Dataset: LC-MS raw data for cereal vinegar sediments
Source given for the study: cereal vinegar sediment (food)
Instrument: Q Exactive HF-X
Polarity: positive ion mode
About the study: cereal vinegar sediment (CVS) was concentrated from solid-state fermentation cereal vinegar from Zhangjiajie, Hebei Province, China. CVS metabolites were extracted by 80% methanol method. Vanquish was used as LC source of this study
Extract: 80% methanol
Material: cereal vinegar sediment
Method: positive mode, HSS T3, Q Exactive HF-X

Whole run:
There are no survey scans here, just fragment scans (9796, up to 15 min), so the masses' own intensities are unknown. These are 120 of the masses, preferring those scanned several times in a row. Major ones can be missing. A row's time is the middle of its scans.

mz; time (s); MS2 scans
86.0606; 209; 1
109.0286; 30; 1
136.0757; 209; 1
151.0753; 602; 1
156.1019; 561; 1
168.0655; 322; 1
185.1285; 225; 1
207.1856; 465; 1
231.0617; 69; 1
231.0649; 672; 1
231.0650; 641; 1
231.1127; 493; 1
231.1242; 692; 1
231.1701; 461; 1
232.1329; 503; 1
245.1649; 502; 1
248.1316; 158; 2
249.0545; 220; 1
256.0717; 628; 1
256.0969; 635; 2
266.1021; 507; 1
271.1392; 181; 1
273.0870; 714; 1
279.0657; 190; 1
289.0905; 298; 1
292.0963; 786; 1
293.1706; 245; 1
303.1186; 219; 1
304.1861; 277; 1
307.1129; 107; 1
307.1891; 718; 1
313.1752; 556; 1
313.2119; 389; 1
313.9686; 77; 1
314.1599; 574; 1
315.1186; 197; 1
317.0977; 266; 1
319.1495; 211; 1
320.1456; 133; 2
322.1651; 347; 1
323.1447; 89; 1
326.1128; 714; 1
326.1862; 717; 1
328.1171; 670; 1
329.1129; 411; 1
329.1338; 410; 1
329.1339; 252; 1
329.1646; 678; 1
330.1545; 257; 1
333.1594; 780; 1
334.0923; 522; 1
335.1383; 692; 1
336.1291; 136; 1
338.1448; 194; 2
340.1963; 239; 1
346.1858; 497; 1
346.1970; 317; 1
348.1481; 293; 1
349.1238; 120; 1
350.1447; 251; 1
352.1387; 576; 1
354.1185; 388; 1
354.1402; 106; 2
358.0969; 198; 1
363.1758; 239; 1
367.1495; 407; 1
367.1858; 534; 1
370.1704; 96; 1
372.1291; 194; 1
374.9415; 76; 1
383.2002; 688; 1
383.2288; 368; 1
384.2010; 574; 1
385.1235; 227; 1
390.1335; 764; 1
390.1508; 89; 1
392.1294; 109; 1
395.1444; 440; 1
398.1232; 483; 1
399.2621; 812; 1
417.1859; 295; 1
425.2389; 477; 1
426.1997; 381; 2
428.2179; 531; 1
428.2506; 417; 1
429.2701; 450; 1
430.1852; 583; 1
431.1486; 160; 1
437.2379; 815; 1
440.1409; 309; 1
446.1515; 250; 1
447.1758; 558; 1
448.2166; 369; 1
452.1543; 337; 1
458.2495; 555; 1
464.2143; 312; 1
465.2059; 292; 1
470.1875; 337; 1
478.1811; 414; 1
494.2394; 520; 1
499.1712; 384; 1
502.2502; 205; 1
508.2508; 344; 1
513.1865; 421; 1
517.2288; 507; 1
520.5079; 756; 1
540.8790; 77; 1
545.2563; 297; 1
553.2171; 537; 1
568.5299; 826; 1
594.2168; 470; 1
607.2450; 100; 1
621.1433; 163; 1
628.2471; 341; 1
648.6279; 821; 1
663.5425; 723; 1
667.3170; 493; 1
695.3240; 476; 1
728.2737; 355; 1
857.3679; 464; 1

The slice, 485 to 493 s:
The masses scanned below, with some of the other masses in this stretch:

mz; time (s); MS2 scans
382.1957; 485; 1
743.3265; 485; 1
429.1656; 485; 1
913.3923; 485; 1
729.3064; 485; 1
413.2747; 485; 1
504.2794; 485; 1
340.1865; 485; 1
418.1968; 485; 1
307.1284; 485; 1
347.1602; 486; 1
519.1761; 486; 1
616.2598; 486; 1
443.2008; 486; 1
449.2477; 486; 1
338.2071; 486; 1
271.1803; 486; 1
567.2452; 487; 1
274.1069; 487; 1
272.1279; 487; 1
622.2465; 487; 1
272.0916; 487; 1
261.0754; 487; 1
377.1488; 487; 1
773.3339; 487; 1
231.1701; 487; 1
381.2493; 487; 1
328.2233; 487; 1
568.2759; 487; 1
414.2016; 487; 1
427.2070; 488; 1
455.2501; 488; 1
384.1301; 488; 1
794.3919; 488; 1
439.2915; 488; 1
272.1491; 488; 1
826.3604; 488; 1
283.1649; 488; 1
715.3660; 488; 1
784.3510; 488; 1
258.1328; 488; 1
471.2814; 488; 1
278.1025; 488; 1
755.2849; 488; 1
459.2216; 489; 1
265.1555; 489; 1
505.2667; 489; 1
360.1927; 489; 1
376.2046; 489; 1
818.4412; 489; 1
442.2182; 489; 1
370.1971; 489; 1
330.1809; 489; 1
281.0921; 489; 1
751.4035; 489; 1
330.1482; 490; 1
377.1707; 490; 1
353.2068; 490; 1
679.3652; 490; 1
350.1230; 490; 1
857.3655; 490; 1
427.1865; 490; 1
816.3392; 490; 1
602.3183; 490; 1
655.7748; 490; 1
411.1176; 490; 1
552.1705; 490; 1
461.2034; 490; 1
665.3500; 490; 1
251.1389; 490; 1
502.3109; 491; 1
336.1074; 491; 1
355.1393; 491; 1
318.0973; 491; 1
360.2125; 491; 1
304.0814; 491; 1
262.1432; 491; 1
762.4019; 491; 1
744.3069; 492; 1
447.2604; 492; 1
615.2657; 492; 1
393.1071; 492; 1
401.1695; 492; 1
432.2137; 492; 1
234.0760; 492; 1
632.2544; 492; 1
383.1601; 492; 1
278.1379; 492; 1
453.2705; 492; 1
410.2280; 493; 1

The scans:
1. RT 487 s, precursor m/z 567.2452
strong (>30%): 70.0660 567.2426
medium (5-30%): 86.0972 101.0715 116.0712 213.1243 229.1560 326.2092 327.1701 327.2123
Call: Fragments with one fitting formula: 116.0712 C5H10NO2+, 101.0715 C4H9N2O+, 86.0972 C5H12N+, 70.0660 C4H8N+.

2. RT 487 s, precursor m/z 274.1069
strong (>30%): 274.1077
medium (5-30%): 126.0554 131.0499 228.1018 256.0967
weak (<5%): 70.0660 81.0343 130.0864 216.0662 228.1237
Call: Likely formula C15H15NO4 ([M+H]+, ion C15H16NO4+).
Fragment ions: m/z 70.0660 C4H8N+; m/z 81.0343 C5H5O+; m/z 126.0554 C6H8NO2+; m/z 131.0499 C9H7O+; m/z 216.0662 C12H10NO3+ (C3H6O lost); m/z 274.1077 C15H16NO4+ (precursor)

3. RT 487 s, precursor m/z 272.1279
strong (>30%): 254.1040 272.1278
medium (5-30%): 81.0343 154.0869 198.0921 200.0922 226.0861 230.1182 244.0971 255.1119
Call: Tentative composition C16H18NO3+.
Fragment ions: m/z 81.0343 C5H5O+; m/z 154.0869 C8H12NO2+; m/z 198.0921 C13H12NO+ (C3H6O2 lost); m/z 230.1182 C14H16NO2+ (C2H2O lost); m/z 244.0971 C14H14NO3+ (C2H4 lost); m/z 272.1278 C16H18NO3+ (precursor)

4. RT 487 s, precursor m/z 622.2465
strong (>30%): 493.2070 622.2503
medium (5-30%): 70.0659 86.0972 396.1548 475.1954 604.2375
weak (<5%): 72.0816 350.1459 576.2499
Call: Likely formula C29H37N5O9 ([M+Na]+, ion C29H37N5NaO9+). This ion alone may not settle the call.
Fragment ions: m/z 70.0659 C4H8N+; m/z 72.0816 C4H10N+; m/z 86.0972 C5H12N+; m/z 396.1548 C19H23N3NaO5+; m/z 475.1954 C23H32NaO9+; m/z 493.2070 C24H30N4NaO6+; m/z 622.2503 C29H37N5NaO9+ (precursor)

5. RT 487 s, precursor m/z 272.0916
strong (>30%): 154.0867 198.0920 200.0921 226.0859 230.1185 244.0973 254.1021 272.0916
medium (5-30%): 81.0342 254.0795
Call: Tentative composition C15H14NO4+.

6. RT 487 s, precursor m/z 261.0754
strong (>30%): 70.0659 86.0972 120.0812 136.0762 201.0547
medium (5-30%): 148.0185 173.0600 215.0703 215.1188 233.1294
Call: Precursor loses CH2O2 to 215.0703, C2H4O2 to 201.0547. Fragments with one fitting formula: 86.0972 C5H12N+, 70.0659 C4H8N+. Candidate ion formulas, none certain: C8H14N4O4P+ 0.17.

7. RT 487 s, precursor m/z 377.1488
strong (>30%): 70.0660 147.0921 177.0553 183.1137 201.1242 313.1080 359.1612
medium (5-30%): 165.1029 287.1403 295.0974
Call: Fragments with one fitting formula: 165.1029 C9H13N2O+, 147.0921 C9H11N2+, 70.0660 C4H8N+.

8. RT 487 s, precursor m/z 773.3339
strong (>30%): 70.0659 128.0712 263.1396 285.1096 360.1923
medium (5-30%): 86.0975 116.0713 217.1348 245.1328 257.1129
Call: Fragments with one fitting formula: 128.0712 C6H10NO2+, 116.0713 C5H10NO2+, 70.0659 C4H8N+.

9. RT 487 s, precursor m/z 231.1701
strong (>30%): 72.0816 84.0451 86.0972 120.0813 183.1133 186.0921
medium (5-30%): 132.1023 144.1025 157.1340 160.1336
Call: Likely formula C11H22N2O3 ([M+H]+, ion C11H23N2O3+). Likely class: Carboxylic acids and derivatives.
Fragment ions: m/z 72.0816 C4H10N+; m/z 84.0451 C4H6NO+; m/z 86.0972 C5H12N+; m/z 120.0813 C8H10N+; m/z 132.1023 C6H14NO2+ (C5H9NO lost); m/z 144.1025 C7H14NO2+ (C4H9NO lost); m/z 157.1340 C8H17N2O+ (C3H6O2 lost); m/z 160.1336 C8H18NO2+ (C3H5NO lost); m/z 183.1133 C9H15N2O2+

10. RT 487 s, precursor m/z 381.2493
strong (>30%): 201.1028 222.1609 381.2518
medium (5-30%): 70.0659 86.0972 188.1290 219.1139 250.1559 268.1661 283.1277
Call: Fragments with one fitting formula: 86.0972 C5H12N+, 70.0659 C4H8N+. Candidate ion formulas, none certain: C19H33N4O4+ 0.39.

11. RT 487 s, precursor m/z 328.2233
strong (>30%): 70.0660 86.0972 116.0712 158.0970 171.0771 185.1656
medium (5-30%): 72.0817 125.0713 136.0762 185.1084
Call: [M+H]+ of C16H29N3O4; a weak lead is Val-Ile-Pro, CCC(C)C(NC(=O)C(N)C(C)C)C(=O)N1CCCC1C(=O)O or something close to it. Likely class: Carboxylic acids and derivatives.
Fragment ions: m/z 70.0660 C4H8N+; m/z 72.0817 C4H10N+; m/z 86.0972 C5H12N+; m/z 116.0712 C5H10NO2+; m/z 125.0713 C6H9N2O+; m/z 136.0762 C8H10NO+; m/z 158.0970 C11H12N+; m/z 171.0771 C7H11N2O3+; m/z 185.1656 C10H21N2O+

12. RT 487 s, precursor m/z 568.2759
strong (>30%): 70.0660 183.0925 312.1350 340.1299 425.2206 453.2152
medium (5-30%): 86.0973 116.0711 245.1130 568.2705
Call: Likely formula C29H37N5O7 ([M+H]+, ion C29H38N5O7+).
Fragment ions: m/z 70.0660 C4H8N+; m/z 86.0973 C5H12N+; m/z 116.0711 C5H10NO2+; m/z 183.0925 C12H11N2+; m/z 245.1130 C8H15N5O4+•; m/z 312.1350 C17H18N3O3+; m/z 340.1299 C18H18N3O4+; m/z 425.2206 C23H29N4O4+; m/z 453.2152 C24H29N4O5+

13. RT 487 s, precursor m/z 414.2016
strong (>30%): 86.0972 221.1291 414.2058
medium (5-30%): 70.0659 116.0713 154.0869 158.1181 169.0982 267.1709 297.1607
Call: Likely formula C22H27N3O5 ([M+H]+, ion C22H28N3O5+).
Fragment ions: m/z 70.0659 C4H8N+; m/z 86.0972 C5H12N+; m/z 116.0713 C5H10NO2+; m/z 154.0869 C8H12NO2+; m/z 158.1181 C8H16NO2+; m/z 169.0982 C8H13N2O2+; m/z 221.1291 C12H17N2O2+; m/z 267.1709 C14H23N2O3+; m/z 297.1607 C18H21N2O2+; m/z 414.2058 C22H28N3O5+ (precursor)

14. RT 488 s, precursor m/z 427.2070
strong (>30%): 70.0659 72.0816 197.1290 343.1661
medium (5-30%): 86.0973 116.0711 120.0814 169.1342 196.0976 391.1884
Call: Likely formula C20H30N2O8 ([M+H]+, ion C20H31N2O8+).
Fragment ions: m/z 70.0659 C4H8N+; m/z 72.0816 C4H10N+; m/z 86.0973 C5H12N+; m/z 116.0711 C5H10NO2+; m/z 120.0814 C8H10N+; m/z 169.1342 C9H17N2O+; m/z 196.0976 C10H14NO3+; m/z 197.1290 C10H17N2O2+; m/z 343.1661 C19H23N2O4+; m/z 391.1884 C20H27N2O6+ (2 H2O lost)

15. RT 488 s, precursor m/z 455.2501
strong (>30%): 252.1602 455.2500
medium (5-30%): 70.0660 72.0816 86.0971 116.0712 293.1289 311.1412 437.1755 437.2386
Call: Tentative composition C21H35N4O7+.
Fragment ions: m/z 70.0660 C4H8N+; m/z 72.0816 C4H10N+; m/z 86.0971 C5H12N+; m/z 116.0712 C5H10NO2+; m/z 252.1602 C14H22NO3+; m/z 293.1289 C18H17N2O2+; m/z 311.1412 C18H19N2O3+; m/z 455.2500 C21H35N4O7+ (precursor)

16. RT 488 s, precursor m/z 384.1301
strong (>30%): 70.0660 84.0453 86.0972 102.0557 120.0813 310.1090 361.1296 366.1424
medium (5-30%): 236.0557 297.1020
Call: Fragments with one fitting formula: 120.0813 C8H10N+, 102.0557 C4H8NO2+, 86.0972 C5H12N+, 84.0453 C4H6NO+, 70.0660 C4H8N+.

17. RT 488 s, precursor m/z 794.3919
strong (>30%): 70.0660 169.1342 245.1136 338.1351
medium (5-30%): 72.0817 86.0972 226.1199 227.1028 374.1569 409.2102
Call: Fragments with one fitting formula: 169.1342 C9H17N2O+, 86.0972 C5H12N+, 72.0817 C4H10N+, 70.0660 C4H8N+.

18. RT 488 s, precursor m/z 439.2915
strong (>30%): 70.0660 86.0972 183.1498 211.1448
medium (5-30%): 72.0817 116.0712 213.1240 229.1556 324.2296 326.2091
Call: Likely formula C22H38N4O5 ([M+H]+, ion C22H39N4O5+). Likely class: Polypeptides.
Fragment ions: m/z 70.0660 C4H8N+; m/z 72.0817 C4H10N+; m/z 86.0972 C5H12N+; m/z 116.0712 C5H10NO2+; m/z 183.1498 C10H19N2O+; m/z 211.1448 C11H19N2O2+; m/z 213.1240 C10H17N2O3+; m/z 229.1556 C11H21N2O3+; m/z 324.2296 C17H30N3O3+; m/z 326.2091 C16H28N3O4+
Chance of each structure for C22H38N4O5 [M+H]+: CC(C)CC(N)C(=O)N1CCCC1C(=O)NC(CC(C)C)C(=O)N1CCCC1C(=O)O (in silico) (0.07); CCC(C)C(N)C(=O)N1CCCC1C(=O)NC(CC(C)C)C(=O)N1CCCC1C(=O)O (in silico) (0.04); CCC(C)C(NC(=O)C1CCCN1C(=O)C(N)CC(C)C)C(=O)N1CCCC1C(=O)O (in silico) (0.03); other (0.86)

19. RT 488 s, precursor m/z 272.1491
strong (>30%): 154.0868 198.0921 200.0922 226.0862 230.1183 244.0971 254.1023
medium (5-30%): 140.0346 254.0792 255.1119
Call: Fragments with one fitting formula: 154.0868 C8H12NO2+, 140.0346 C6H6NO3+.

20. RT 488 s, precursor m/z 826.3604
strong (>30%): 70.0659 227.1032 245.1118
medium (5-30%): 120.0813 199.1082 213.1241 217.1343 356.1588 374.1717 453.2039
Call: Fragments with one fitting formula: 120.0813 C8H10N+, 70.0659 C4H8N+.

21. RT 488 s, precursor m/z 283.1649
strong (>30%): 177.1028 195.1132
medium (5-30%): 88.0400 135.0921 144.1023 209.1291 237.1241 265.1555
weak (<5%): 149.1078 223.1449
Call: Likely formula C14H22N2O4 ([M+H]+, ion C14H23N2O4+).
Fragment ions: m/z 88.0400 C3H6NO2+; m/z 135.0921 C8H11N2+; m/z 144.1023 C7H14NO2+; m/z 149.1078 C9H13N2+; m/z 177.1028 C10H13N2O+; m/z 195.1132 C10H15N2O2+ (C4H8O2 lost); m/z 209.1291 C11H17N2O2+ (C3H6O2 lost); m/z 223.1449 C12H19N2O2+ (C2H4O2 lost); m/z 237.1241 C12H17N2O3+ (C2H6O lost); m/z 265.1555 C14H21N2O3+ (H2O lost)

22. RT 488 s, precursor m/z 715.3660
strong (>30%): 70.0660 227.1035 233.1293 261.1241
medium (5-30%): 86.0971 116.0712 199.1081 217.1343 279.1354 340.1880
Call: [M+H]+ of C35H50N6O10; a weak lead is CC(C)CC(NC(=O)C1CCCN1C(=O)C(Cc1ccc(O)cc1)NC(=O)C1CCCN1C(=O)C(N)CCC(=O)O)C(=O)N1CCCC1C(=O)O or something close to it.
Fragment ions: m/z 70.0660 C4H8N+; m/z 86.0971 C5H12N+; m/z 116.0712 C5H10NO2+; m/z 199.1081 C9H15N2O3+; m/z 217.1343 C13H17N2O+; m/z 227.1035 C10H15N2O4+; m/z 233.1293 C13H17N2O2+; m/z 261.1241 C14H17N2O3+; m/z 340.1880 C16H26N3O5+

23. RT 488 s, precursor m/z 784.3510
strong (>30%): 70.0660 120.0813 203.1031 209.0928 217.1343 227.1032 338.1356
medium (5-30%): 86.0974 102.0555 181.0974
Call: Fragments with one fitting formula: 120.0813 C8H10N+, 102.0555 C4H8NO2+, 86.0974 C5H12N+, 70.0660 C4H8N+.

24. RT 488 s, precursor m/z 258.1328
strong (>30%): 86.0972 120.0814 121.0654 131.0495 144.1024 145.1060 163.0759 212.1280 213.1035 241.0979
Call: Tentative composition C12H20NO5+. A better scan would help confirm this.
Fragment ions: m/z 86.0972 C5H12N+; m/z 120.0814 C8H10N+; m/z 121.0654 C8H9O+; m/z 131.0495 C9H7O+; m/z 144.1024 C7H14NO2+; m/z 163.0759 C10H11O2+

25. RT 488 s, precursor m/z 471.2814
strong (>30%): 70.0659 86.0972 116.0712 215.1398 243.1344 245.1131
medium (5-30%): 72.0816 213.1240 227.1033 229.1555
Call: Likely formula C22H38N4O7 ([M+H]+, ion C22H39N4O7+).
Fragment ions: m/z 70.0659 C4H8N+; m/z 72.0816 C4H10N+; m/z 86.0972 C5H12N+; m/z 116.0712 C5H10NO2+; m/z 213.1240 C10H17N2O3+; m/z 215.1398 C10H19N2O3+; m/z 227.1033 C10H15N2O4+; m/z 229.1555 C11H21N2O3+; m/z 243.1344 C11H19N2O4+

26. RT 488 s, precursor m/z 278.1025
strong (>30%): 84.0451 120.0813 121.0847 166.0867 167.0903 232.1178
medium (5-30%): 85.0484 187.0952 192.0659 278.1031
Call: The ion is C14H16NO5+. A better scan would help confirm this.

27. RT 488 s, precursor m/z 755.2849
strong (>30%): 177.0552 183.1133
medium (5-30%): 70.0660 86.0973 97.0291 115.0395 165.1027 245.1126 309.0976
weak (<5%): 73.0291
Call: Fragments with one fitting formula: 165.1027 C9H13N2O+, 115.0395 C5H7O3+, 97.0291 C5H5O2+, 86.0973 C5H12N+, 70.0660 C4H8N+.

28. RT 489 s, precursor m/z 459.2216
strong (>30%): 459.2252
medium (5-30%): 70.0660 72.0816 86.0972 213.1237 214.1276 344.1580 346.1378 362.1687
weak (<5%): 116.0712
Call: Likely formula C21H32N4O6 ([M+Na]+, ion C21H32N4NaO6+). This ion alone may not settle the call.
Fragment ions: m/z 70.0660 C4H8N+; m/z 72.0816 C4H10N+; m/z 86.0972 C5H12N+; m/z 116.0712 C5H10NO2+; m/z 213.1237 C10H17N2O3+; m/z 346.1378 C15H21N3NaO5+; m/z 459.2252 C21H32N4NaO6+ (precursor)

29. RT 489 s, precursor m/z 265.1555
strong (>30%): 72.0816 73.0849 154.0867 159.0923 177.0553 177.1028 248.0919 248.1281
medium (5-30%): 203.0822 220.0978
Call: Precursor loses C2H7N to 220.0978. Fragments with one fitting formula: 159.0923 C10H11N2+, 154.0867 C8H12NO2+, 72.0816 C4H10N+. Candidate ion formulas, none certain: C14H21N2O3+ 0.40.

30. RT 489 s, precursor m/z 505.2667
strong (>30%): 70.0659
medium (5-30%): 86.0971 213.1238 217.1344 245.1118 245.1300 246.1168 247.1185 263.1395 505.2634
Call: Fragments with one fitting formula: 86.0971 C5H12N+, 70.0659 C4H8N+. Candidate ion formulas, none certain: C23H42N2O8P+ 0.31.

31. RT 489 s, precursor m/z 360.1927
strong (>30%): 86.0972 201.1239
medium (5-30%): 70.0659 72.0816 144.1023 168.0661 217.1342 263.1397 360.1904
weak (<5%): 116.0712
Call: Likely formula C19H25N3O4 ([M+H]+, ion C19H26N3O4+). A better scan would help confirm this.
Fragment ions: m/z 70.0659 C4H8N+; m/z 72.0816 C4H10N+; m/z 86.0972 C5H12N+; m/z 116.0712 C5H10NO2+; m/z 144.1023 C7H14NO2+; m/z 168.0661 C8H10NO3+; m/z 201.1239 C9H17N2O3+; m/z 217.1342 C13H17N2O+; m/z 263.1397 C14H19N2O3+ (C5H7NO lost); m/z 360.1904 C19H26N3O4+ (precursor)
Chance of each structure for C19H25N3O4 [M+H]+: Pro-Pro-Phe, O=C(O)C(Cc1ccccc1)NC(=O)C1CCCN1C(=O)C1CCCN1 (0.27); other (0.73)

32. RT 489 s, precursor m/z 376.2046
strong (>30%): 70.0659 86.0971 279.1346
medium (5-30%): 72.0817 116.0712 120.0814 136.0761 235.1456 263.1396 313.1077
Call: Fragments with one fitting formula: 136.0761 C8H10NO+, 120.0814 C8H10N+, 116.0712 C5H10NO2+, 86.0971 C5H12N+, 72.0817 C4H10N+, 70.0659 C4H8N+.

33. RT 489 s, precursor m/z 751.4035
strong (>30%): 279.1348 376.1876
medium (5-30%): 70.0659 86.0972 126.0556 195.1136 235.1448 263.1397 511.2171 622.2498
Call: Likely formula C39H54N6O9 ([M+H]+, ion C39H55N6O9+). Likely class: Polypeptides.
Fragment ions: m/z 70.0659 C4H8N+; m/z 86.0972 C5H12N+; m/z 126.0556 C6H8NO2+; m/z 195.1136 C10H15N2O2+; m/z 235.1448 C13H19N2O2+; m/z 263.1397 C14H19N2O3+; m/z 279.1348 C14H19N2O4+; m/z 376.1876 C19H26N3O5+; m/z 511.2171 C21H31N6O9+
Chance of each structure for C39H54N6O9 [M+H]+: CCC(C)C(NC(=O)C(NC(=O)C(N)Cc1ccc(O)cc1)C(C)C)C(=O)N1CCCC1C(=O)N1CCCC1C(=O)NC(Cc1ccc(O)cc1)C(=O)O (in silico) (0.07); CC(C)CC(NC(=O)C(NC(=O)C(N)Cc1ccc(O)cc1)C(C)C)C(=O)N1CCCC1C(=O)N1CCCC1C(=O)NC(Cc1ccc(O)cc1)C(=O)O (in silico) (0.06); other (0.87)

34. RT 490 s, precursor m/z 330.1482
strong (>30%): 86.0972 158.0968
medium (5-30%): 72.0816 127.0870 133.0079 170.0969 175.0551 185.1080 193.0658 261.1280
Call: Candidate ion formulas, none certain: C22H20NO2+ 0.56; C14H24N3O4S+ 0.12. If C22H20NO2+: peaks explained: 261.1280 C19H17O+, 193.0658 C14H9O+, 170.0969 C12H12N+, 158.0968 C11H12N+, 72.0816 C4H10N+.

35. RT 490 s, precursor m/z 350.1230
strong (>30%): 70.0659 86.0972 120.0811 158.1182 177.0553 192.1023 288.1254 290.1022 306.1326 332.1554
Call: The ion is C17H20NO7+.
Fragment ions: m/z 70.0659 C4H8N+; m/z 86.0972 C5H12N+; m/z 120.0811 C8H10N+; m/z 177.0553 C10H9O3+; m/z 192.1023 C11H14NO2+; m/z 288.1254 C16H18NO4+ (CH2O3 lost)

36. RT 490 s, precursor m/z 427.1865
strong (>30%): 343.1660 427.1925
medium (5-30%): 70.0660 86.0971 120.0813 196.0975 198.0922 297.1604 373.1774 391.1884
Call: Candidate ion formulas, none certain: C23H27N2O6+ 0.69. Top candidate: [M+H]+ of C23H26N2O6. If C23H27N2O6+: peaks explained: 373.1774 C20H25N2O5+, 343.1660 C19H23N2O4+, 297.1604 C18H21N2O2+, 198.0922 C13H12NO+, 196.0975 C10H14NO3+, 120.0813 C8H10N+, 86.0971 C5H12N+, 70.0660 C4H8N+.

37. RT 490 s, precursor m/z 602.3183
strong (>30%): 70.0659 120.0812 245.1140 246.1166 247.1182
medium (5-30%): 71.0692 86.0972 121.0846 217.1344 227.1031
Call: Likely formula C30H43N5O8 ([M+H]+, ion C30H44N5O8+). Likely class: Polypeptides.
Fragment ions: m/z 70.0659 C4H8N+; m/z 86.0972 C5H12N+; m/z 120.0812 C8H10N+; m/z 217.1344 C13H17N2O+; m/z 227.1031 C10H15N2O4+; m/z 245.1140 C10H17N2O5+; m/z 246.1166 C17H14N2+•; m/z 247.1182 C11H19O6+

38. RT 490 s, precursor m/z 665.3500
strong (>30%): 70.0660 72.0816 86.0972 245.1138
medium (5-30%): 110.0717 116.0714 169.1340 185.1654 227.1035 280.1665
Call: Likely formula C31H48N6O10 ([M+H]+, ion C31H49N6O10+).
Fragment ions: m/z 70.0660 C4H8N+; m/z 72.0816 C4H10N+; m/z 86.0972 C5H12N+; m/z 110.0717 C5H8N3+; m/z 116.0714 C5H10NO2+; m/z 169.1340 C9H17N2O+; m/z 185.1654 C10H21N2O+; m/z 227.1035 C10H15N2O4+; m/z 245.1138 C10H17N2O5+; m/z 280.1665 C14H22N3O3+

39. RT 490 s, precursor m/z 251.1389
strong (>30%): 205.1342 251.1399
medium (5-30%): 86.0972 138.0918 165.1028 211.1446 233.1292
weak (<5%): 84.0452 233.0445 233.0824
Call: The ion is C13H19N2O3+.
Fragment ions: m/z 84.0452 C4H6NO+; m/z 86.0972 C5H12N+; m/z 138.0918 C8H12NO+; m/z 165.1028 C9H13N2O+ (C4H6O2 lost); m/z 205.1342 C12H17N2O+ (CH2O2 lost); m/z 233.1292 C13H17N2O2+ (H2O lost); m/z 251.1399 C13H19N2O3+ (precursor)

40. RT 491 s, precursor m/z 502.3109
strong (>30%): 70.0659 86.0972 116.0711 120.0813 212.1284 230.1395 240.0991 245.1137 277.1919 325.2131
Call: Fragments with one fitting formula: 120.0813 C8H10N+, 116.0711 C5H10NO2+, 86.0972 C5H12N+, 70.0659 C4H8N+.

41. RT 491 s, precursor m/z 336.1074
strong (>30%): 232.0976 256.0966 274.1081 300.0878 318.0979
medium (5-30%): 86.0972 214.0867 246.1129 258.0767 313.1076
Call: Likely formula C16H17NO7 ([M+H]+, ion C16H18NO7+).
Fragment ions: m/z 86.0972 C5H12N+; m/z 214.0867 C13H12NO2+; m/z 232.0976 C13H14NO3+; m/z 246.1129 C14H16NO3+ (C2H2O4 lost); m/z 258.0767 C14H12NO4+ (C2H6O3 lost); m/z 274.1081 C15H16NO4+ (CH2O3 lost); m/z 300.0878 C16H14NO5+ (2 H2O lost); m/z 318.0979 C16H16NO6+ (H2O lost)

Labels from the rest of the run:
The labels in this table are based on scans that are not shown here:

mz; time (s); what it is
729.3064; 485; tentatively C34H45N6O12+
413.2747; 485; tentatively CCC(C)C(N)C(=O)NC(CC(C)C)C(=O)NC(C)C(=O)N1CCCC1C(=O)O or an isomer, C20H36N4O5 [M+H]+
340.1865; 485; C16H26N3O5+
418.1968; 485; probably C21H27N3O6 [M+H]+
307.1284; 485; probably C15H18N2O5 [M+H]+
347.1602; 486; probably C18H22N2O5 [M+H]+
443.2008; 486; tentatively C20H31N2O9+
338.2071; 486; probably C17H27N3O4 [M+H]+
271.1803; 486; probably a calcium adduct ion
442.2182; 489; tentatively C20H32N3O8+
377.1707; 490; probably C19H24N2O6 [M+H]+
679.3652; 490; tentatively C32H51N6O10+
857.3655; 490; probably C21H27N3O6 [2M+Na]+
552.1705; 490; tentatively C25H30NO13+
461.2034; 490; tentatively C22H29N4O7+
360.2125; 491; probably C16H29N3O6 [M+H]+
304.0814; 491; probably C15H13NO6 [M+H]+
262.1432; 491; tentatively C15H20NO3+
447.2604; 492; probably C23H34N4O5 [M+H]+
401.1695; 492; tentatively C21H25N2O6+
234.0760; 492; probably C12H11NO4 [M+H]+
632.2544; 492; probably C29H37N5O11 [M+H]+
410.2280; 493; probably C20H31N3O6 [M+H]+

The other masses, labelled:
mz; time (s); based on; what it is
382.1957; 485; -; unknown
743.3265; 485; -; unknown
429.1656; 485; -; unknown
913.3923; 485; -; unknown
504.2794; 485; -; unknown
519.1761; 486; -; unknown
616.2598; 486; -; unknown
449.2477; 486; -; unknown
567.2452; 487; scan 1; unknown
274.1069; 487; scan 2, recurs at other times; probably C15H15NO4 [M+H]+ (perhaps background, or a peak's tail)
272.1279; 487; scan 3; tentatively C16H18NO3+
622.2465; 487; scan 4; probably C29H37N5O9 [M+Na]+
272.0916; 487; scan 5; tentatively C15H14NO4+
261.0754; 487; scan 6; unknown
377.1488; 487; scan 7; unknown
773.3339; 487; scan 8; unknown
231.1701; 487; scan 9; probably C11H22N2O3 [M+H]+
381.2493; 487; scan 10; unknown
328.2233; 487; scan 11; tentatively Val-Ile-Pro or an isomer, C16H29N3O4 [M+H]+
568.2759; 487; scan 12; probably C29H37N5O7 [M+H]+
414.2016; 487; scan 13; probably C22H27N3O5 [M+H]+
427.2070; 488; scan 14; probably C20H30N2O8 [M+H]+
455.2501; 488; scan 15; tentatively C21H35N4O7+
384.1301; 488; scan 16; unknown
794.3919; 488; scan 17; unknown
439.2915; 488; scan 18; probably C22H38N4O5 [M+H]+
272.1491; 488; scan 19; unknown
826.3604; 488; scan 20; unknown
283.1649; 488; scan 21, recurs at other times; probably C14H22N2O4 [M+H]+ (perhaps background, or a peak's tail)
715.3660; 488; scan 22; tentatively CC(C)CC(NC(=O)C1CCCN1C(=O)C(Cc1ccc(O)cc1)NC(=O)C1CCCN1C(=O)C(N)CCC(=O)O)C(=O)N1CCCC1C(=O)O or an isomer, C35H50N6O10 [M+H]+
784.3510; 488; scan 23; unknown
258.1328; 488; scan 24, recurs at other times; tentatively C12H20NO5+ (perhaps background, or a peak's tail)
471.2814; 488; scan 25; probably C22H38N4O7 [M+H]+
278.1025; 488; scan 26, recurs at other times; probably C14H16NO5+ (perhaps background, or a peak's tail)
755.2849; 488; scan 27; unknown
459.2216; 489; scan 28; probably C21H32N4O6 [M+Na]+
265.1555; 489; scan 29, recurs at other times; unknown (perhaps background, or a peak's tail)
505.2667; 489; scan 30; unknown
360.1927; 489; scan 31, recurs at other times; probably C19H25N3O4 [M+H]+ (perhaps background, or a peak's tail)
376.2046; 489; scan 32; unknown
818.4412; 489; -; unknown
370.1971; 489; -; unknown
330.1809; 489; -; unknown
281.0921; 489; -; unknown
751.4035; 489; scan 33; probably C39H54N6O9 [M+H]+
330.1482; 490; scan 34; unknown
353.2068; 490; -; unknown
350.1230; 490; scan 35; C17H20NO7+
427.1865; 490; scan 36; unknown
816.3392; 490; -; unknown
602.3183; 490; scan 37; probably C30H43N5O8 [M+H]+
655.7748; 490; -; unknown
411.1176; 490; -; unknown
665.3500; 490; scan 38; probably C31H48N6O10 [M+H]+
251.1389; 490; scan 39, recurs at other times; C13H19N2O3+ (perhaps background, or a peak's tail)
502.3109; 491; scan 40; unknown
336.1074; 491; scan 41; probably C16H17NO7 [M+H]+
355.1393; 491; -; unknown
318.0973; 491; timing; probably [M+H-H2O]+ of the molecule that gives 336.1074 (C16H17NO7)
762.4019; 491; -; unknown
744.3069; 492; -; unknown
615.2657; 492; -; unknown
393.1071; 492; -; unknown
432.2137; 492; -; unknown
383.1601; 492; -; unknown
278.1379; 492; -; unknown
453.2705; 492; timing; probably [M+H-H2O]+ of the molecule that gives 471.2814 (C22H38N4O7)

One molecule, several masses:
- At 488 s, 2 masses probably come from one molecule, C22H38N4O7: 471.2814 [M+H]+ and 453.2705 [M+H-H2O]+.
- At 491 s, 2 masses probably come from one molecule, C16H17NO7: 336.1074 [M+H]+ and 318.0973 [M+H-H2O]+.